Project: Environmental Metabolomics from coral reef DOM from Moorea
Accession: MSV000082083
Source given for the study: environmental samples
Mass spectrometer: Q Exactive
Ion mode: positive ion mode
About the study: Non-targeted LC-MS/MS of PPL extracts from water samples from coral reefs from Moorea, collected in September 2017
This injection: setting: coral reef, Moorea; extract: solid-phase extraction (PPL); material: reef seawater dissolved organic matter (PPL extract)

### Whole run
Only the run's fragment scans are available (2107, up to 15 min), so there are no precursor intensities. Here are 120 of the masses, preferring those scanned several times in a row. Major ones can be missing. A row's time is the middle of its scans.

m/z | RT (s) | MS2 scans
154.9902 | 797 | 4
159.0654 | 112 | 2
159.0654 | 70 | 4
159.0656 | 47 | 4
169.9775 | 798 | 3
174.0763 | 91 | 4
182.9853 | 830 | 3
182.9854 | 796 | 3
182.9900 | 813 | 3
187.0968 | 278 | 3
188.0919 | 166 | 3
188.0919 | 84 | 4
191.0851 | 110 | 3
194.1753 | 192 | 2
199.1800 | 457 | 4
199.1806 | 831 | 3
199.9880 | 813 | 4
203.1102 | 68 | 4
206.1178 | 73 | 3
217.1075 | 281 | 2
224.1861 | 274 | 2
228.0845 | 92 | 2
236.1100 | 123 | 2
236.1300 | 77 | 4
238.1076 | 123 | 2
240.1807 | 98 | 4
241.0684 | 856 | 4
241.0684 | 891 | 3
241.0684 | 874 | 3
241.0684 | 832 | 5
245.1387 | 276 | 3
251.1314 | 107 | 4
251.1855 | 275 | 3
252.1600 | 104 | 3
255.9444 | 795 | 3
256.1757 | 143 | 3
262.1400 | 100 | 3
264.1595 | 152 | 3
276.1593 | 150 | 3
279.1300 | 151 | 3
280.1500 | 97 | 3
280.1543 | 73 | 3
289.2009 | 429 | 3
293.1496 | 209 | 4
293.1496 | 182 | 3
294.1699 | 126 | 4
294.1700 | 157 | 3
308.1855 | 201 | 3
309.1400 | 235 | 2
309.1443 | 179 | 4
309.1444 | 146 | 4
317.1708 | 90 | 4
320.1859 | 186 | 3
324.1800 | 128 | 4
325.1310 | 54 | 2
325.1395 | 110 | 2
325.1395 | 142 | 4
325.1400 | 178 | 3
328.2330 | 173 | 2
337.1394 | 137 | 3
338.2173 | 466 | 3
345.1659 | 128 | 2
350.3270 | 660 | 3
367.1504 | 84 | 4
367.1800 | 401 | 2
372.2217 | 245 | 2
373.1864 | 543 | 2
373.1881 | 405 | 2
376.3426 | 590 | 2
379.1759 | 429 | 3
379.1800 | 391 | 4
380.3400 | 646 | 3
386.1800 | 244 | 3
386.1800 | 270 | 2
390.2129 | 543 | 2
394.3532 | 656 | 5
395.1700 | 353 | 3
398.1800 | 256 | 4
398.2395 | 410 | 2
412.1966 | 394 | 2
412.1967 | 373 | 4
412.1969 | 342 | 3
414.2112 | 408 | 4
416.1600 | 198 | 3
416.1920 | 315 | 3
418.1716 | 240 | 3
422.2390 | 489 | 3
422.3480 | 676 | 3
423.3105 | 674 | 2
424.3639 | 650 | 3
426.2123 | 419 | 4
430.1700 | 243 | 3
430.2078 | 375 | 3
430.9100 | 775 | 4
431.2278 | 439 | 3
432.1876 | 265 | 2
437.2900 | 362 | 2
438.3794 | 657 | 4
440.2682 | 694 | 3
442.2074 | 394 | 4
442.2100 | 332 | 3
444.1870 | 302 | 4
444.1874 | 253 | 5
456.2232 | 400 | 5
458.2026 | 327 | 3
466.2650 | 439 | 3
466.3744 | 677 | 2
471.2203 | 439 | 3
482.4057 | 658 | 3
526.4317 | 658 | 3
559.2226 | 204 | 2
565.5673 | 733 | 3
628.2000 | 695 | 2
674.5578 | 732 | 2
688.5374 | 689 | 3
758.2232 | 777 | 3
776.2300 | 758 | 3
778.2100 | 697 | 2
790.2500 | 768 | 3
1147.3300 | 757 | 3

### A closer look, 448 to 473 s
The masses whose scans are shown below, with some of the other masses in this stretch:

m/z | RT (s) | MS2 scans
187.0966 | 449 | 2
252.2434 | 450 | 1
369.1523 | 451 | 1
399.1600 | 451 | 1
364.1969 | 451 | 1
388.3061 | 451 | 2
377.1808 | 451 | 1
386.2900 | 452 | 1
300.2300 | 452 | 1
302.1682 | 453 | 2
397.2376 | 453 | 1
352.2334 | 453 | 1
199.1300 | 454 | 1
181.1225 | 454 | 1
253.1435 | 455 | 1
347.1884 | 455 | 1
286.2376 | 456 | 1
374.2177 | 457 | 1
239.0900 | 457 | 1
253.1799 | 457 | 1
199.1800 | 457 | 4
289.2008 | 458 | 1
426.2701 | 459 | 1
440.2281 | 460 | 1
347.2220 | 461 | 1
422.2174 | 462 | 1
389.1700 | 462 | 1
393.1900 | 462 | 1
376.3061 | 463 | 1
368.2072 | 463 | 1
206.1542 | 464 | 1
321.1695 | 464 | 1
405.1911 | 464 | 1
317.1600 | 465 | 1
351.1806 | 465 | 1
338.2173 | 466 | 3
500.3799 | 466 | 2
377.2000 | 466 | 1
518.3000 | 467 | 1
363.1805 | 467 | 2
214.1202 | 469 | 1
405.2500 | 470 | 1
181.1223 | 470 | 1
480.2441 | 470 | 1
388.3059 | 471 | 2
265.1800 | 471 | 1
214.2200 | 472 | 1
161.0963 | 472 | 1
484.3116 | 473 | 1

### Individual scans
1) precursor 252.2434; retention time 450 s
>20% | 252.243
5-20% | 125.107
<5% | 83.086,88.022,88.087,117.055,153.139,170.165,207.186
[M+H]+ of C15H29N3; best candidate, uncertain: 2,3-dicyclohexyl-1,1-dimethylguanidine, CN(C)C(=NC1CCCCC1)NC1CCCCC1. Likely class: Organonitrogen compounds.
Candidates for C15H29N3 [M+H]+, with the chance of each: 0.51 2,3-dicyclohexyl-1,1-dimethylguanidine, CN(C)C(=NC1CCCCC1)NC1CCCCC1; 0.49 something else
Peak formulas, by exact mass: m/z 252.243 C15H30N3+ (precursor); m/z 207.186 C13H23N2+ (loss of C2H7N); m/z 170.165 C9H20N3+ (loss of C6H10); m/z 153.139 C9H17N2+ (loss of C6H13N); m/z 125.107 C7H13N2+ (loss of C8H17N); m/z 83.086 C6H11+ (loss of C9H19N3)

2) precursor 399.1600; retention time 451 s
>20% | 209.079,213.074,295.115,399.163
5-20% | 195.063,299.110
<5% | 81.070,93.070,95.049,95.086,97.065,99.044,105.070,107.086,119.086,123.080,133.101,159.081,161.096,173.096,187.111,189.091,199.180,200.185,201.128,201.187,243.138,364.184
Ion formula probably C17H28NaO9+.
Peak formulas, by exact mass: m/z 399.163 C17H28NaO9+ (precursor); m/z 299.110 C12H20NaO7+ (loss of C5H8O2); m/z 295.115 C13H20NaO6+ (loss of C4H8O3); m/z 243.138 C16H19O2+; m/z 213.074 C8H14NaO5+ (loss of C9H14O4); m/z 209.079 C9H14NaO4+ (loss of C8H14O5); m/z 201.128 C14H17O+; m/z 195.063 C8H12NaO4+; m/z 189.091 C12H13O2+; m/z 187.111 C13H15O+; m/z 173.096 C12H13O+; m/z 161.096 C11H13O+; m/z 159.081 C11H11O+; m/z 133.101 C10H13+; m/z 123.080 C8H11O+; m/z 119.086 C9H11+; m/z 107.086 C8H11+; m/z 105.070 C8H9+; m/z 99.044 C5H7O2+; m/z 97.065 C6H9O+; m/z 95.086 C7H11+; m/z 95.049 C6H7O+; m/z 93.070 C7H9+; m/z 81.070 C6H9+

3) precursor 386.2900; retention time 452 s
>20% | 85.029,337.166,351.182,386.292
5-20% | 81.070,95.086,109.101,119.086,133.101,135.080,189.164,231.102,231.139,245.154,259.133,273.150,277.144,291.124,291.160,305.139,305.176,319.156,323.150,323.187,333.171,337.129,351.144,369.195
Ion formula probably C21H40NO5+. Much of the strong signal is not assigned to this ion.

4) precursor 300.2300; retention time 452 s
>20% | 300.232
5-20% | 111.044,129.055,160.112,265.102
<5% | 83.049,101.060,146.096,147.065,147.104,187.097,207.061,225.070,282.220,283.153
Small ions: 146.096 C10H12N+, 129.055 C6H9O3+, 111.044 C6H7O2+, 101.060 C5H9O2+, 83.049 C5H7O+. Formula: undetermined. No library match.

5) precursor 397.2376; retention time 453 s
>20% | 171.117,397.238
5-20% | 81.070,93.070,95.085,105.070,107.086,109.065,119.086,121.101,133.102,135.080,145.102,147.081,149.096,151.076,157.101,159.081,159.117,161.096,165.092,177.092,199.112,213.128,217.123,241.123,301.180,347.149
Ion C25H33O4+, likely [M+H]+ of C25H32O4; structure open.
Peak formulas, by exact mass: m/z 397.238 C25H33O4+ (precursor); m/z 301.180 C19H25O3+ (loss of C6H8O); m/z 241.123 C16H17O2+ (loss of C9H16O2); m/z 217.123 C14H17O2+ (loss of C11H16O2); m/z 213.128 C15H17O+ (loss of C10H16O3); m/z 199.112 C14H15O+ (loss of C11H18O3); m/z 177.092 C11H13O2+; m/z 171.117 C13H15+; m/z 165.092 C10H13O2+; m/z 161.096 C11H13O+; m/z 159.117 C12H15+; m/z 159.081 C11H11O+; m/z 157.101 C12H13+; m/z 151.076 C9H11O2+; m/z 149.096 C10H13O+; m/z 147.081 C10H11O+; m/z 145.102 C11H13+; m/z 135.080 C9H11O+; m/z 133.102 C10H13+; m/z 121.101 C9H13+; m/z 119.086 C9H11+; m/z 109.065 C7H9O+; m/z 107.086 C8H11+; m/z 105.070 C8H9+; m/z 95.085 C7H11+; m/z 93.070 C7H9+; m/z 81.070 C6H9+

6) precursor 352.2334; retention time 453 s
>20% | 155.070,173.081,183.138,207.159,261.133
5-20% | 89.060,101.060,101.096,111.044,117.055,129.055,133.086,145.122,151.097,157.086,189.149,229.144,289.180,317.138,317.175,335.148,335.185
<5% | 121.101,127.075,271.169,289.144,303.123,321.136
[M+NH4]+ of C16H30O7; best candidate, uncertain: 6-[2-[2-(2-butoxyethoxy)ethoxy]ethoxy]-6-oxohexanoic acid, CCCCOCCOCCOCCOC(=O)CCCCC(=O)O.
Candidates for C16H30O7 [M+NH4]+, with the chance of each: 0.54 6-[2-[2-(2-butoxyethoxy)ethoxy]ethoxy]-6-oxohexanoic acid, CCCCOCCOCCOCCOC(=O)CCCCC(=O)O; 0.46 something else
Peak formulas, by exact mass: m/z 207.159 C10H23O4+ (loss of C6H11NO3); m/z 189.149 C10H21O3+ (loss of C6H13NO4); m/z 183.138 C11H19O2+; m/z 173.081 C8H13O4+; m/z 157.086 C8H13O3+; m/z 155.070 C8H11O3+; m/z 151.097 C6H15O4+; m/z 145.122 C8H17O2+; m/z 133.086 C6H13O3+; m/z 129.055 C6H9O3+; m/z 127.075 C7H11O2+; m/z 117.055 C5H9O3+; m/z 111.044 C6H7O2+; m/z 101.096 C6H13O+; m/z 101.060 C5H9O2+; m/z 89.060 C4H9O2+

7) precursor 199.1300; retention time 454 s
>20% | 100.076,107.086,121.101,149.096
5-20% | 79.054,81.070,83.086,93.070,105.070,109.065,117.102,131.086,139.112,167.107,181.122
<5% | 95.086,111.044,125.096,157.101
Formula: undetermined. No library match.

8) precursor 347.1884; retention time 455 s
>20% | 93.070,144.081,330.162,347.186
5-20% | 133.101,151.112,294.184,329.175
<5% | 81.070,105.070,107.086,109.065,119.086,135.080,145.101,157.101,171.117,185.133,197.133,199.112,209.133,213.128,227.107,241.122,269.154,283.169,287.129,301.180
Ion formula probably C18H24FN4O2+.
Peak formulas, by exact mass: m/z 347.186 C18H24FN4O2+ (precursor); m/z 330.162 C18H21FN3O2+ (loss of NH3); m/z 151.112 C10H15O+ (loss of C8H9FN4O); m/z 144.081 C10H10N+; m/z 133.101 C10H13+; m/z 93.070 C7H9+

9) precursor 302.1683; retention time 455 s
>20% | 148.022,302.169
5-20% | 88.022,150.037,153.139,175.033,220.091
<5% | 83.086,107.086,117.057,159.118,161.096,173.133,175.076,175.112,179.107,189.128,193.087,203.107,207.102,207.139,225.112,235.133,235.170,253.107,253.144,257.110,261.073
Small ions: 83.086 C6H11+. Formula candidates: C17H24N3S+ 0.25. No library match.

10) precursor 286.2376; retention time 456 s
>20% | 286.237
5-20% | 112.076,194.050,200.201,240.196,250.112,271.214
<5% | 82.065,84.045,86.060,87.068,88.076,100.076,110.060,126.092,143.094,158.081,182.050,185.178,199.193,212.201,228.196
Ion formula probably C16H32NO3+.
Peak formulas, by exact mass: m/z 286.237 C16H32NO3+ (precursor); m/z 240.196 C14H26NO2+ (loss of C2H6O); m/z 228.196 C13H26NO2+ (loss of C3H6O); m/z 200.201 C12H26NO+ (loss of C4H6O2); m/z 158.081 C7H12NO3+ (loss of C9H20); m/z 112.076 C6H10NO+ (loss of C10H22O2); m/z 100.076 C5H10NO+ (loss of C11H22O2); m/z 88.076 C4H10NO+ (loss of C12H22O2); m/z 86.060 C4H8NO+; m/z 82.065 C5H8N+

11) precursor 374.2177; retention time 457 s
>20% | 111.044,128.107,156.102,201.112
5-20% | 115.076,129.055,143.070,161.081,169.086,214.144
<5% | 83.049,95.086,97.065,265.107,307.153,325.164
Ion formula probably C18H32NO7+.
Peak formulas, by exact mass: m/z 214.144 C11H20NO3+ (loss of C7H12O4); m/z 201.112 C10H17O4+ (loss of C8H15NO3); m/z 169.086 C9H13O3+; m/z 161.081 C7H13O4+; m/z 156.102 C8H14NO2+; m/z 143.070 C7H11O3+; m/z 129.055 C6H9O3+; m/z 128.107 C7H14NO+; m/z 115.076 C6H11O2+; m/z 111.044 C6H7O2+; m/z 83.049 C5H7O+

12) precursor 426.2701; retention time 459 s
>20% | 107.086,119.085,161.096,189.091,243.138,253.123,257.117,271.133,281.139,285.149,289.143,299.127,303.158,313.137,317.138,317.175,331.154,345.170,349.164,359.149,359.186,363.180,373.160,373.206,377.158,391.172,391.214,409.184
Ion formula probably C19H40NO9+. The call may need more than this one scan. Much of the strong signal is not assigned to this ion.

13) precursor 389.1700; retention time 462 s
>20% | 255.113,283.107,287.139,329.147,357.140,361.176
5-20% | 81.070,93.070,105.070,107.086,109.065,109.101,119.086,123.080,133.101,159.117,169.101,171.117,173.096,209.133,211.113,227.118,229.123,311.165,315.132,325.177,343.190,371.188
Ion C20H25N2O6+, likely [M+H]+ of C20H24N2O6; structure open.
Peak formulas, by exact mass: m/z 361.176 C19H25N2O5+ (loss of CO); m/z 287.139 C16H19N2O3+ (loss of C4H6O3); m/z 283.107 C16H15N2O3+ (loss of C4H10O3); m/z 255.113 C15H15N2O2+ (loss of C5H10O4); m/z 229.123 C15H17O2+ (loss of C5H8N2O4); m/z 227.118 C14H15N2O+ (loss of C6H10O5); m/z 211.113 C15H15O+ (loss of C5H10N2O5); m/z 209.133 C16H17+ (loss of C4H8N2O6); m/z 173.096 C12H13O+; m/z 171.117 C13H15+; m/z 169.101 C13H13+; m/z 159.117 C12H15+; m/z 133.101 C10H13+; m/z 123.080 C8H11O+; m/z 119.086 C9H11+; m/z 109.101 C8H13+; m/z 109.065 C7H9O+; m/z 107.086 C8H11+; m/z 105.070 C8H9+; m/z 93.070 C7H9+; m/z 81.070 C6H9+

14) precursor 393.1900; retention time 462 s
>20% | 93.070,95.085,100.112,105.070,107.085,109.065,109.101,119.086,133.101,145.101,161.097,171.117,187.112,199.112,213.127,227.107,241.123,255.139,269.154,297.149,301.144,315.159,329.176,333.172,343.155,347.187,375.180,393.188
Ion C21H29O7+, likely [M+H]+ of C21H28O7; structure open.
Peak formulas, by exact mass: m/z 393.188 C21H29O7+ (precursor); m/z 375.180 C21H27O6+ (loss of H2O); m/z 347.187 C20H27O5+ (loss of CH2O2); m/z 343.155 C20H23O5+; m/z 329.176 C20H25O4+ (loss of CH2O2 + H2O); m/z 315.159 C19H23O4+ (loss of C2H6O3); m/z 301.144 C18H21O4+ (loss of C3H8O3); m/z 297.149 C19H21O3+; m/z 269.154 C18H21O2+ (loss of C3H8O5); m/z 255.139 C17H19O2+ (loss of C4H10O5); m/z 241.123 C16H17O2+ (loss of C5H12O5); m/z 227.107 C15H15O2+ (loss of C6H14O5); m/z 213.127 C15H17O+ (loss of C6H12O6); m/z 199.112 C14H15O+ (loss of C7H14O6); m/z 187.112 C13H15O+; m/z 171.117 C13H15+; m/z 161.097 C11H13O+; m/z 145.101 C11H13+; m/z 133.101 C10H13+; m/z 119.086 C9H11+; m/z 109.101 C8H13+; m/z 109.065 C7H9O+; m/z 107.085 C8H11+; m/z 105.070 C8H9+; m/z 95.085 C7H11+; m/z 93.070 C7H9+

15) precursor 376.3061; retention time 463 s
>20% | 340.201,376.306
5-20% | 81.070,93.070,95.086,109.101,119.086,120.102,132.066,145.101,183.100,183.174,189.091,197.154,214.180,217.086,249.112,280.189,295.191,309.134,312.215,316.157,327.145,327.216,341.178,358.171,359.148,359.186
Composition C20H42NO5+; not identified further. A better scan would help confirm this.

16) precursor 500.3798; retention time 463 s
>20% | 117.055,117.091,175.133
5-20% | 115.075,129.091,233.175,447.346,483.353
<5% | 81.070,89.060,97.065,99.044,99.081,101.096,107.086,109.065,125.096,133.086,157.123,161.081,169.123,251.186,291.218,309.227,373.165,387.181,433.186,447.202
[M+NH4]+ of C24H50O9; probably PPG (8), CC(O)COC(C)COC(C)COC(C)COC(C)COC(C)COC(C)COC(C)CO or a near isomer.
Candidates for C24H50O9 [M+NH4]+, with the chance of each: 0.18 PPG (8), CC(O)COC(C)COC(C)COC(C)COC(C)COC(C)COC(C)COC(C)CO; 0.82 something else
Peak formulas, by exact mass: m/z 483.353 C24H51O9+ (loss of NH3); m/z 233.175 C12H25O4+; m/z 175.133 C9H19O3+; m/z 161.081 C7H13O4+; m/z 129.091 C7H13O2+; m/z 117.091 C6H13O2+; m/z 117.055 C5H9O3+; m/z 115.075 C6H11O2+; m/z 99.081 C6H11O+; m/z 89.060 C4H9O2+

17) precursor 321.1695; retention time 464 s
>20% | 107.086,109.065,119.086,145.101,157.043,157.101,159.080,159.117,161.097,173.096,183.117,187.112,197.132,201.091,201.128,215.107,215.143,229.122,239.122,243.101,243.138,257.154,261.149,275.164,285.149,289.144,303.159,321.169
Ion formula probably C18H25O5+.
Peak formulas, by exact mass: m/z 321.169 C18H25O5+ (precursor); m/z 303.159 C18H23O4+ (loss of H2O); m/z 289.144 C17H21O4+ (loss of CH4O); m/z 285.149 C18H21O3+ (loss of 2 H2O); m/z 275.164 C17H23O3+ (loss of CH2O2); m/z 261.149 C16H21O3+ (loss of C2H4O2); m/z 257.154 C17H21O2+ (loss of CH2O2 + H2O); m/z 243.138 C16H19O2+ (loss of C2H6O3); m/z 243.101 C15H15O3+; m/z 229.122 C15H17O2+ (loss of C3H8O3); m/z 215.143 C15H19O+ (loss of C3H6O4); m/z 215.107 C14H15O2+ (loss of C4H10O3); m/z 201.128 C14H17O+ (loss of C4H8O4); m/z 201.091 C13H13O2+ (loss of C5H12O3); m/z 197.132 C15H17+ (loss of C3H8O5); m/z 187.112 C13H15O+ (loss of C5H10O4); m/z 183.117 C14H15+ (loss of C4H10O5); m/z 173.096 C12H13O+ (loss of C6H12O4); m/z 161.097 C11H13O+ (loss of C7H12O4); m/z 159.117 C12H15+ (loss of C6H10O5); m/z 159.080 C11H11O+ (loss of C7H14O4); m/z 157.101 C12H13+ (loss of C6H12O5); m/z 145.101 C11H13+ (loss of C7H12O5); m/z 119.086 C9H11+; m/z 109.065 C7H9O+; m/z 107.086 C8H11+

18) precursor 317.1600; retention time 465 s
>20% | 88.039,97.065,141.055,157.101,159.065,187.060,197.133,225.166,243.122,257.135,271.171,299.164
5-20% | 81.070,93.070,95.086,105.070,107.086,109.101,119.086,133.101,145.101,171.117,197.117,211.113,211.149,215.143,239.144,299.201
Ion formula probably C15H25O7+.
Peak formulas, by exact mass: m/z 197.117 C11H17O3+ (loss of C4H8O4); m/z 187.060 C8H11O5+ (loss of C7H14O2); m/z 171.117 C13H15+; m/z 159.065 C7H11O4+ (loss of C8H14O3); m/z 157.101 C12H13+; m/z 145.101 C11H13+; m/z 141.055 C7H9O3+ (loss of C8H16O4); m/z 133.101 C10H13+ (loss of C5H12O7); m/z 119.086 C9H11+ (loss of C6H14O7); m/z 109.101 C8H13+; m/z 107.086 C8H11+; m/z 105.070 C8H9+; m/z 97.065 C6H9O+; m/z 95.086 C7H11+; m/z 93.070 C7H9+; m/z 81.070 C6H9+

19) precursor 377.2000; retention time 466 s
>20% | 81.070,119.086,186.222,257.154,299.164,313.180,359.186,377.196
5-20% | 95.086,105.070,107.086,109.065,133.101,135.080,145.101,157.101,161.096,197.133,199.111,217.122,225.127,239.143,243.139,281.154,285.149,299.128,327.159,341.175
Small ions: 157.101 C12H13+, 145.101 C11H13+, 133.101 C10H13+, 119.086 C9H11+, 109.065 C7H9O+, 107.086 C8H11+, 105.070 C8H9+, 95.086 C7H11+, 81.070 C6H9+. Formula: undetermined. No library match.

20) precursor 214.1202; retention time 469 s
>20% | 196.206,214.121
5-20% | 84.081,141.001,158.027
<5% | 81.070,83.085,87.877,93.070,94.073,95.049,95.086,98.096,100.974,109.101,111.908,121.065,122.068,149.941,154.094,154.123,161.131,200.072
Ion formula probably C12H17NNaO+. This ion alone may not settle the call.

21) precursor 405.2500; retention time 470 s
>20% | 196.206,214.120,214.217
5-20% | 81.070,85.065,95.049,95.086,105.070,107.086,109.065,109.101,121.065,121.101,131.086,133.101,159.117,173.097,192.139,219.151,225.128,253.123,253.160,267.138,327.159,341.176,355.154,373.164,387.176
Ion formula probably C24H34N2NaO2+.
Peak formulas, by exact mass: m/z 267.138 C18H19O2+ (loss of C6H15N2Na); m/z 253.160 C18H21O+ (loss of C6H13N2NaO); m/z 253.123 C17H17O2+ (loss of C7H17N2Na); m/z 225.128 C16H17O+ (loss of C8H17N2NaO); m/z 214.217 C13H28NO+ (loss of C11H6NNaO); m/z 214.120 C12H17NNaO+ (loss of C12H17NO); m/z 196.206 C13H26N+; m/z 192.139 C12H18NO+; m/z 173.097 C12H13O+; m/z 159.117 C12H15+; m/z 133.101 C10H13+; m/z 131.086 C10H11+; m/z 121.101 C9H13+; m/z 121.065 C8H9O+; m/z 109.101 C8H13+; m/z 109.065 C7H9O+; m/z 107.086 C8H11+; m/z 105.070 C8H9+; m/z 95.086 C7H11+; m/z 95.049 C6H7O+; m/z 85.065 C5H9O+; m/z 81.070 C6H9+

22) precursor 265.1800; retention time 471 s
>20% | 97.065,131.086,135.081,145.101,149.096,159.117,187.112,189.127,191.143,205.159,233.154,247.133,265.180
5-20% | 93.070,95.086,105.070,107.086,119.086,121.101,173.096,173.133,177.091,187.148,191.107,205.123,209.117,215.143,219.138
Ion C16H25O3+, likely [M+H]+ of C16H24O3; structure open.
Peak formulas, by exact mass: m/z 265.180 C16H25O3+ (precursor); m/z 233.154 C15H21O2+ (loss of CH4O); m/z 219.138 C14H19O2+ (loss of C2H6O); m/z 215.143 C15H19O+; m/z 209.117 C12H17O3+ (loss of C4H8); m/z 205.159 C14H21O+ (loss of C2H4O2); m/z 205.123 C13H17O2+ (loss of C3H8O); m/z 191.143 C13H19O+ (loss of C3H6O2); m/z 191.107 C12H15O2+ (loss of C4H10O); m/z 189.127 C13H17O+ (loss of C3H8O2); m/z 187.148 C14H19+ (loss of C2H6O3); m/z 187.112 C13H15O+; m/z 177.091 C11H13O2+ (loss of C5H12O); m/z 173.133 C13H17+ (loss of C3H8O3); m/z 159.117 C12H15+ (loss of C4H10O3); m/z 149.096 C10H13O+ (loss of C6H12O2); m/z 145.101 C11H13+ (loss of C5H12O3); m/z 135.081 C9H11O+ (loss of C7H14O2); m/z 131.086 C10H11+ (loss of C6H14O3); m/z 121.101 C9H13+ (loss of C7H12O3); m/z 119.086 C9H11+ (loss of C7H14O3); m/z 107.086 C8H11+ (loss of C8H14O3); m/z 105.070 C8H9+ (loss of C8H16O3); m/z 97.065 C6H9O+ (loss of C10H16O2); m/z 95.086 C7H11+ (loss of C9H14O3); m/z 93.070 C7H9+ (loss of C9H16O3)

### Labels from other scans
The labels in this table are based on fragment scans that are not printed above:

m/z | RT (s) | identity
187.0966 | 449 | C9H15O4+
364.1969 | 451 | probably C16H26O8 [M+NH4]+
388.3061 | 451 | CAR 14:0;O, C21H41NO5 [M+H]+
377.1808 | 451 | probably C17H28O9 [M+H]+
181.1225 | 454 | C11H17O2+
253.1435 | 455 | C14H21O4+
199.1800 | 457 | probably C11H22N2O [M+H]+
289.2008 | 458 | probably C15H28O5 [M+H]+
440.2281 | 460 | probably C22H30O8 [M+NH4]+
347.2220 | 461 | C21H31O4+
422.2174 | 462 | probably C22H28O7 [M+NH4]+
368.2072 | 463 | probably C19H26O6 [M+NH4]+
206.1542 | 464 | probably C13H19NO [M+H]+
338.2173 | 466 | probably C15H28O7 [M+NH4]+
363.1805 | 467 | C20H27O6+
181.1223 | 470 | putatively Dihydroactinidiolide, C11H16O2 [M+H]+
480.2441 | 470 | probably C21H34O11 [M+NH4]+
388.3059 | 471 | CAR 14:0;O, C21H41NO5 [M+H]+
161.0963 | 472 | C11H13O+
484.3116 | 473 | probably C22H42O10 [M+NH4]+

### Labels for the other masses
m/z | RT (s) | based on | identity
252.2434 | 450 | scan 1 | tentatively 2,3-dicyclohexyl-1,1-dimethylguanidine, C15H29N3 [M+H]+, usually a lab contaminant
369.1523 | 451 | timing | probably [M+Na]+ of the molecule that gives 364.1969 (C16H26O8)
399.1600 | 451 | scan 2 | tentatively C17H28NaO9+
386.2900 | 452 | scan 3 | tentatively C21H40NO5+ (the spectrum may be mixed)
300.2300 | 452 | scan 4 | no label
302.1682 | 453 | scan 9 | no label
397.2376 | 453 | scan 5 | probably C25H32O4 [M+H]+
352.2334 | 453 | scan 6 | tentatively 6-[2-[2-(2-butoxyethoxy)ethoxy]ethoxy]-6-oxohexanoic acid, C16H30O7 [M+NH4]+, usually a lab contaminant
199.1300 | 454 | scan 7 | no label
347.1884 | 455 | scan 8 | tentatively C18H24FN4O2+
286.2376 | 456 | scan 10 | tentatively C16H32NO3+
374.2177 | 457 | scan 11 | tentatively C18H32NO7+
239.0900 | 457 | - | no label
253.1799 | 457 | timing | probably [M+H-2H2O]+ of the molecule that gives 289.2008 (C15H28O5)
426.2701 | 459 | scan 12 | tentatively C19H40NO9+ (the spectrum may be mixed)
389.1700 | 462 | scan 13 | probably C20H24N2O6 [M+H]+
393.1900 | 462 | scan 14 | probably C21H28O7 [M+H]+
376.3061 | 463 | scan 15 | probably C20H42NO5+
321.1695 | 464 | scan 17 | tentatively C18H25O5+
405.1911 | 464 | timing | probably [M+H-H2O]+ of the molecule that gives 440.2281 (C22H30O8)
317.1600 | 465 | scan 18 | tentatively C15H25O7+
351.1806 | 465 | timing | probably [M+H]+ of the molecule that gives 368.2072 (C19H26O6)
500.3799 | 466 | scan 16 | likely PPG (8) or an isomer, C24H50O9 [M+NH4]+, usually a lab contaminant
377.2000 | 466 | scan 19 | no label
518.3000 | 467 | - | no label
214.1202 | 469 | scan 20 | tentatively C12H17NNaO+
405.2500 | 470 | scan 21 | tentatively C24H34N2NaO2+
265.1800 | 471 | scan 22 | probably C16H24O3 [M+H]+
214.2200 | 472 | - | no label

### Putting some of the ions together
- At 451 s, 2 masses probably come from one molecule, C16H26O8: 364.1969 [M+NH4]+ and 369.1523 [M+Na]+.
- At 458 s, 2 masses probably come from one molecule, C15H28O5: 289.2008 [M+H]+ and 253.1799 [M+H-2H2O]+.
- At 460 s, 2 masses probably come from one molecule, C22H30O8: 440.2281 [M+NH4]+ and 405.1911 [M+H-H2O]+.
- At 463 s, 2 masses probably come from one molecule, C19H26O6: 368.2072 [M+NH4]+ and 351.1806 [M+H]+.